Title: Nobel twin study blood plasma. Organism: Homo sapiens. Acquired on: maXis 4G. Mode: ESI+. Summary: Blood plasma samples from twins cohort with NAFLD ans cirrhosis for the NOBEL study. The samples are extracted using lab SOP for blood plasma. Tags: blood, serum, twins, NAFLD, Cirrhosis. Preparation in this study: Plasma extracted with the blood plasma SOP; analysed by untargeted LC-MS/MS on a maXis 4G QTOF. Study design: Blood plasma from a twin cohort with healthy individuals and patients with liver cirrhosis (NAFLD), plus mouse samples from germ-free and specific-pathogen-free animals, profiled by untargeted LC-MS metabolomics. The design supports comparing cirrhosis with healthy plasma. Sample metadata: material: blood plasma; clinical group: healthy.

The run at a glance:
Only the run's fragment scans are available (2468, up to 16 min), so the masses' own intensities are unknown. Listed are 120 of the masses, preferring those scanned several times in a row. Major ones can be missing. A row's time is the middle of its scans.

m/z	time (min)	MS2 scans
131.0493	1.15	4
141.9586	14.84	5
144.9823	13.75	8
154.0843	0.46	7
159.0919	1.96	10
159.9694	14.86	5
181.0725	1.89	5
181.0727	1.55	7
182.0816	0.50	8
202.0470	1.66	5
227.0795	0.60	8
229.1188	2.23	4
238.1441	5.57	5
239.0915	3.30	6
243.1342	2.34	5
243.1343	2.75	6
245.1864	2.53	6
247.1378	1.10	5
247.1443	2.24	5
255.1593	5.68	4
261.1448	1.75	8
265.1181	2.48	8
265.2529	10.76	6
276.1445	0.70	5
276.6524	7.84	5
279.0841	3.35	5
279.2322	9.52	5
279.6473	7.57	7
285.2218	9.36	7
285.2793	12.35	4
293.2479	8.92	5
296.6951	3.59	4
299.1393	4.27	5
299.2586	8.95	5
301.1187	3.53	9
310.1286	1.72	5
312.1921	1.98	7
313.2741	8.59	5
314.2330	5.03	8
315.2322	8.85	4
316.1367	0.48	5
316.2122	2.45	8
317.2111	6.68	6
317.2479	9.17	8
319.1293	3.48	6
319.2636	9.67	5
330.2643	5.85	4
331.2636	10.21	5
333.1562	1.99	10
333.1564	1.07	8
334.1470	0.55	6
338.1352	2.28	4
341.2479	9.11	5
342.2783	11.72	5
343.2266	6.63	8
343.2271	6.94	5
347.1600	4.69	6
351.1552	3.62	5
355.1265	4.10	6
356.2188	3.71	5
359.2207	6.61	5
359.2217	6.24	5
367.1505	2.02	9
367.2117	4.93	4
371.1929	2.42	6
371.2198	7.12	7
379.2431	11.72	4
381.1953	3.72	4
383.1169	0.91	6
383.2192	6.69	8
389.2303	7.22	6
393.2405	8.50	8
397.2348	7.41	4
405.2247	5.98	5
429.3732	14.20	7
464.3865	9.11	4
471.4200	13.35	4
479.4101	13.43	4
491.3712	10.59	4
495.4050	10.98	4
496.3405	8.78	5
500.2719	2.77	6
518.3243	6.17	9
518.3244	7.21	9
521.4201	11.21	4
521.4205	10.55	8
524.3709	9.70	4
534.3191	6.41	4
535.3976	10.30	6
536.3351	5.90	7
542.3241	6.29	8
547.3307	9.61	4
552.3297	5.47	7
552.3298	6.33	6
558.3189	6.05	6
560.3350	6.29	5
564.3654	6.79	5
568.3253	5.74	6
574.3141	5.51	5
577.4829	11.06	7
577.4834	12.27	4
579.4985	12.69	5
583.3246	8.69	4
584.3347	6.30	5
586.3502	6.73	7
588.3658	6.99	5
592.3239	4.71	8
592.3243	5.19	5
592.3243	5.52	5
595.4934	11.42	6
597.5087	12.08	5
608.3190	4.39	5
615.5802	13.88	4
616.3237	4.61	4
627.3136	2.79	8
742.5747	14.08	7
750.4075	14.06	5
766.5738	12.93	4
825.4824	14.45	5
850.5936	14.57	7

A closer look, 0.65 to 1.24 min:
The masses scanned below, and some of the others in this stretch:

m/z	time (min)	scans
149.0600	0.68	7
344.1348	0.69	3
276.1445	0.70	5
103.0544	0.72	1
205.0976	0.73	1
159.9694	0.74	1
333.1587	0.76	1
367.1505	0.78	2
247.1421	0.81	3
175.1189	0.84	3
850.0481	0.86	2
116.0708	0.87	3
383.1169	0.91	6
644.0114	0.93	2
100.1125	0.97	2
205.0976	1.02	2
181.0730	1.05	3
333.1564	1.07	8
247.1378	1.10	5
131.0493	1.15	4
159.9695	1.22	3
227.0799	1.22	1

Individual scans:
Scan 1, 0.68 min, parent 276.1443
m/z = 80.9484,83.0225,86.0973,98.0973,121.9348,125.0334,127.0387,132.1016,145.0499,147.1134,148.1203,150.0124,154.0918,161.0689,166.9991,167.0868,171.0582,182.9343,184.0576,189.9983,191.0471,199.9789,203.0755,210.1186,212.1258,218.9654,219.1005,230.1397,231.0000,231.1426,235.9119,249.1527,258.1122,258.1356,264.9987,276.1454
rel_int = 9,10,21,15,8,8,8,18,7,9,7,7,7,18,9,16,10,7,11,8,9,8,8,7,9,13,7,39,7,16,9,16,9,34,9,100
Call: Ion formula C12H22NO6+; adduct and structure open.

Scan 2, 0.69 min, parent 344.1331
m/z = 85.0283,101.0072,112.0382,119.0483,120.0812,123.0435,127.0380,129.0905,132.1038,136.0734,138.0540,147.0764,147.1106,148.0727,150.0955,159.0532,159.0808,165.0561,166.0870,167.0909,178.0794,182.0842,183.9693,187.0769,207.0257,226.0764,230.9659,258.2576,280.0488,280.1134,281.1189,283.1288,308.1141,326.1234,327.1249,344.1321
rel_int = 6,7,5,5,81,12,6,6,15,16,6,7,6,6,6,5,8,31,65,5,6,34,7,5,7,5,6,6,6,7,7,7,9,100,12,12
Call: Ion C15H22NO8+, likely [M+H]+ of C15H21NO8; structure open. A better scan would help confirm this. (p = 0.87).
Chance of each structure for C15H21NO8 [M+H]+:
N-Fructosyl tyrosine, O=C(O)C(Cc1ccc(O)cc1)NCC1(O)OC(CO)C(O)C1O, p=7%
O=C(O)C(Cc1ccccc1)NCC(O)C(O)C(O)C(O)C(=O)O, p=7%
N-(1-deoxy-fructopyranos-1-yl)-tyrosine betaine, O=C(O)C(Cc1ccc(O)cc1)NCC1(O)OCC(O)C(O)C1O, p=6%
O=C(O)C(Cc1ccc(O)cc1)NCC(=O)C(O)C(O)C(O)CO, p=3%
other, p=77%
Annotated peaks:
85.0283: C4H5O2+
119.0483: C8H7O+
120.0812: C8H10N+
123.0435: C7H7O2+
129.0905: C7H13O2+
159.0808: C11H11O+
166.0870: C9H12NO2+
308.1141: C15H18NO6+ loss of 2 H2O
326.1234: C15H20NO7+ loss of H2O
344.1321: precursor

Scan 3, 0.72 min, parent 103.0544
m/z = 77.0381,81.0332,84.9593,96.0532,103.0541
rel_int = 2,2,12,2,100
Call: Ion formula probably C8H7+. A better scan would help confirm this.

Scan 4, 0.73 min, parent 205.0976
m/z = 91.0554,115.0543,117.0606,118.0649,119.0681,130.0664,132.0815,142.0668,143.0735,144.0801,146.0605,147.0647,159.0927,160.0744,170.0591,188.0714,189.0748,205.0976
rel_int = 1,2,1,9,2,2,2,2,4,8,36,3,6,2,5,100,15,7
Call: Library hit: Tryptophan; C11H12N2O2; [M+H]+; NC(Cc1c[nH]c2ccccc12)C(=O)O. Could also be O=C(O)CNCc1c[nH]c2ccccc12. Belongs to Indoles and derivatives.
Annotated peaks:
115.0543: C9H7+ loss of C2H6N2O2
118.0649: C8H8N+ loss of C3H5NO2
132.0815: C9H10N+ loss of C2H3NO2
144.0801: C10H10N+ loss of CH3NO2
146.0605: C9H8NO+ loss of C2H5NO
159.0927: C10H11N2+ loss of CH2O2
188.0714: C11H10NO2+ loss of NH3
205.0976: precursor

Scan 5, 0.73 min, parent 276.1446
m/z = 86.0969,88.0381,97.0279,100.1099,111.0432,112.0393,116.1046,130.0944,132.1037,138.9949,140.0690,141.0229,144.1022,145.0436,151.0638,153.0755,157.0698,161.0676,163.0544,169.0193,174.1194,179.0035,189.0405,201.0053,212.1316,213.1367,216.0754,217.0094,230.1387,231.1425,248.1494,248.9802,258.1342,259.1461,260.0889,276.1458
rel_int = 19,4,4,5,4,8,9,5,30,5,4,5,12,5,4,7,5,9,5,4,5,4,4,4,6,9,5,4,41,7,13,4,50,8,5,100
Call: Ion formula C12H22NO6+; adduct and structure open. (p = 0.96). Likely class: Carboxylic acids and derivatives.
Annotated peaks:
86.0969: C5H12N+
97.0279: C5H5O2+
111.0432: C6H7O2+
112.0393: C5H6NO2+
144.1022: C7H14NO2+
153.0755: C5H13O5+
230.1387: C11H20NO4+ loss of CH2O2
248.1494: C11H22NO5+ loss of CO
258.1342: C12H20NO5+ loss of H2O
276.1458: precursor

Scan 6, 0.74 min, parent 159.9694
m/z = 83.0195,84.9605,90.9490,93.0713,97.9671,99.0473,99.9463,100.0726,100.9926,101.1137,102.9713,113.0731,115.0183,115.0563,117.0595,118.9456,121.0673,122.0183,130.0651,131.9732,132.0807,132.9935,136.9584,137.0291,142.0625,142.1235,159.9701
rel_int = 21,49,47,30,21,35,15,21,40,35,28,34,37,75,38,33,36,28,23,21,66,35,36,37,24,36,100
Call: Ion formula probably C4H2NO4S+. A better scan would help confirm this. Some main peaks are unassigned, so the spectrum may be mixed.

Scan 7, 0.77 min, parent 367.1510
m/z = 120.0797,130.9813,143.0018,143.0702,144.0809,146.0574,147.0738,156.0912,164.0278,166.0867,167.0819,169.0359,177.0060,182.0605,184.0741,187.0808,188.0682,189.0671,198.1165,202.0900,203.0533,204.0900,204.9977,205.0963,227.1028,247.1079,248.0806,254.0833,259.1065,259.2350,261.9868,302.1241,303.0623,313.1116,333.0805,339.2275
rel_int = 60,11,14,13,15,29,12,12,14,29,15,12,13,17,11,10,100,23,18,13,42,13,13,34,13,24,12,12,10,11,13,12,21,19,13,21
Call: Ion formula probably C17H23N2O7+. This spectrum alone may not be enough to confirm it.

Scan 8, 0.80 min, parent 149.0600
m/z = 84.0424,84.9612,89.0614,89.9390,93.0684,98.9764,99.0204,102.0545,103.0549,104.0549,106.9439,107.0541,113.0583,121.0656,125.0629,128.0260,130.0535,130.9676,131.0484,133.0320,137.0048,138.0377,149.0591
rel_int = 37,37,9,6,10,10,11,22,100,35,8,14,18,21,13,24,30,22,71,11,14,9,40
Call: Ion C9H9O2+, likely [M+H]+ of C9H8O2; structure open.

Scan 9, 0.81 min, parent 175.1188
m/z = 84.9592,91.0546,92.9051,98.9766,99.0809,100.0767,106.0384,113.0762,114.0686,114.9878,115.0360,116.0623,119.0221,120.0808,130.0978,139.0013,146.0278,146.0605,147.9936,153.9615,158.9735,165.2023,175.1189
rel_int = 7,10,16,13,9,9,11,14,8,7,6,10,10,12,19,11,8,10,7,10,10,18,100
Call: Ion formula C6H15N4O2+; adduct and structure open. A better scan would help confirm this.

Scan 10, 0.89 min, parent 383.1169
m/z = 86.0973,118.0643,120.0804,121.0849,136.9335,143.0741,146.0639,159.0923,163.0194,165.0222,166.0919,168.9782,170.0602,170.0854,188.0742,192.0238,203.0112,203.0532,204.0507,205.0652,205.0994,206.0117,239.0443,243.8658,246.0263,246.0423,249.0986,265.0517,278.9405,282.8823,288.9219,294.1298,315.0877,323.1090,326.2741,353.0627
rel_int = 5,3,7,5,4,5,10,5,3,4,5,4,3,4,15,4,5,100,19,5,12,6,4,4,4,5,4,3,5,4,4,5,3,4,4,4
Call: Ion formula C12H24NaO12+; adduct and structure open. (p = 0.95). Likely class: Fatty Acyls.
Annotated peaks:
203.0532: C6H12NaO6+

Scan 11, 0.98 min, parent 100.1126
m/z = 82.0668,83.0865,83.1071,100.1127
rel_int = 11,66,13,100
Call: Ion formula probably C6H14N+. (p = 0.51).
Annotated peaks:
83.0865: C6H11+ loss of NH3
100.1127: precursor

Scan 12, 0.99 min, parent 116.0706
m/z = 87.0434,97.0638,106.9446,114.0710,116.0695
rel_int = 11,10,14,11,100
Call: Ion formula probably C5H10NO2+.

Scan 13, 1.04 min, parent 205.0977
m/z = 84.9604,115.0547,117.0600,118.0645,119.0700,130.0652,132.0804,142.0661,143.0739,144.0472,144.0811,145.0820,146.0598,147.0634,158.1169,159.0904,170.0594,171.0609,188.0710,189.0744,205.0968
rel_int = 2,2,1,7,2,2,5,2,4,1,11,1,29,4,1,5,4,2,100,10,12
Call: C11H12N2O2, seen as [M+H]+. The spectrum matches Tryptophan, NC(Cc1c[nH]c2ccccc12)C(=O)O (MSI level 2). Could also be O=C(O)CNCc1c[nH]c2ccccc12. Belongs to Organoheterocyclic compounds > Indoles and derivatives.
Annotated peaks:
115.0547: C9H7+ loss of C2H6N2O2
118.0645: C8H8N+ loss of C3H5NO2
130.0652: C9H8N+ loss of C2H5NO2
132.0804: C9H10N+ loss of C2H3NO2
142.0661: C10H8N+ loss of CH5NO2
144.0811: C10H10N+ loss of CH3NO2
146.0598: C9H8NO+ loss of C2H5NO
170.0594: C11H8NO+ loss of H2O + NH3
188.0710: C11H10NO2+ loss of NH3
205.0968: precursor

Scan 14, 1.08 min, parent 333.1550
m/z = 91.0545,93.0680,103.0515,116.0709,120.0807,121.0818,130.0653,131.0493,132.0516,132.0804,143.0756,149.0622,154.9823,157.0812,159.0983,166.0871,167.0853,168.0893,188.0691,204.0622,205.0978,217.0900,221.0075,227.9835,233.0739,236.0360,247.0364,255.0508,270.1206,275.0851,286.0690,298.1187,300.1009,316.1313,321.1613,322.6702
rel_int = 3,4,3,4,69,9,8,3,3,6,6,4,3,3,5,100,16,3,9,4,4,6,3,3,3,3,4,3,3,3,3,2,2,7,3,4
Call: Ion formula probably C16H21N4O4+. A better scan would help confirm this. (p = 0.71).
Annotated peaks:
116.0709: C5H10NO2+
120.0807: C8H10N+
130.0653: C9H8N+
132.0804: C9H10N+
166.0871: C9H12NO2+
167.0853: C13H11+
205.0978: C11H13N2O2+

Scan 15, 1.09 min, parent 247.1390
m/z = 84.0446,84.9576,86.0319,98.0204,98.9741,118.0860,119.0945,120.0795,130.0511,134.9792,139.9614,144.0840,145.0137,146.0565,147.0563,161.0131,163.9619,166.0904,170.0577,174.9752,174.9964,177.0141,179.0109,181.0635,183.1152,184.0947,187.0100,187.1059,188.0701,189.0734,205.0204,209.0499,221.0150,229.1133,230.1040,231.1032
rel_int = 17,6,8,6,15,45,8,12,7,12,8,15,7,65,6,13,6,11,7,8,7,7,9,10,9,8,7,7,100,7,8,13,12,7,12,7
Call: Fragments with one fitting formula: 118.0860 C5H12NO2+, 84.0446 C4H6NO+.

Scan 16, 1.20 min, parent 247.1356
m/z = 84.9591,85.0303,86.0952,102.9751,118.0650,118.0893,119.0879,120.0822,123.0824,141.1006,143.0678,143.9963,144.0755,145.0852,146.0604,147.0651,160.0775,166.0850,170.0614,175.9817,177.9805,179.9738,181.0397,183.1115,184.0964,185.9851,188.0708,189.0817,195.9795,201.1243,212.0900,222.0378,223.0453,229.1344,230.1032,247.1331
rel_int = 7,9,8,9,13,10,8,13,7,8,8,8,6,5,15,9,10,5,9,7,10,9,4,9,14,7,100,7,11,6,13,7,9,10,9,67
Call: No confident match or formula.

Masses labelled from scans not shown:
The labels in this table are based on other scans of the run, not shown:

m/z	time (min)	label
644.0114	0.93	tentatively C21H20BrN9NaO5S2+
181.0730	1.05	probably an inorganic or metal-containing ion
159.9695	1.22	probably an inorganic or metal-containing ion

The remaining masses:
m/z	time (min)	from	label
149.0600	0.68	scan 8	probably C9H8O2 [M+H]+
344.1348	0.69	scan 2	probably C15H21NO8 [M+H]+
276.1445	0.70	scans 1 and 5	probably C12H22NO6+
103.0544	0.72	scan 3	tentatively C8H7+
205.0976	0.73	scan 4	putatively Tryptophan or an isomer, C11H12N2O2 [M+H]+
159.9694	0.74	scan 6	tentatively C4H2NO4S+ (the spectrum may be mixed)
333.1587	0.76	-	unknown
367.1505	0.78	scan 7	tentatively C17H23N2O7+
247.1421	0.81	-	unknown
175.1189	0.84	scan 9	probably C6H15N4O2+
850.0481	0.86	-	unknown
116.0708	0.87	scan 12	tentatively C5H10NO2+
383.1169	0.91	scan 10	C12H24NaO12+
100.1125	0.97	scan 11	tentatively C6H14N+
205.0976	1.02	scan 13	putatively Tryptophan or an isomer, C11H12N2O2 [M+H]+
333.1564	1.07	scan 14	tentatively C16H21N4O4+
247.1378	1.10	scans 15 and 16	unknown
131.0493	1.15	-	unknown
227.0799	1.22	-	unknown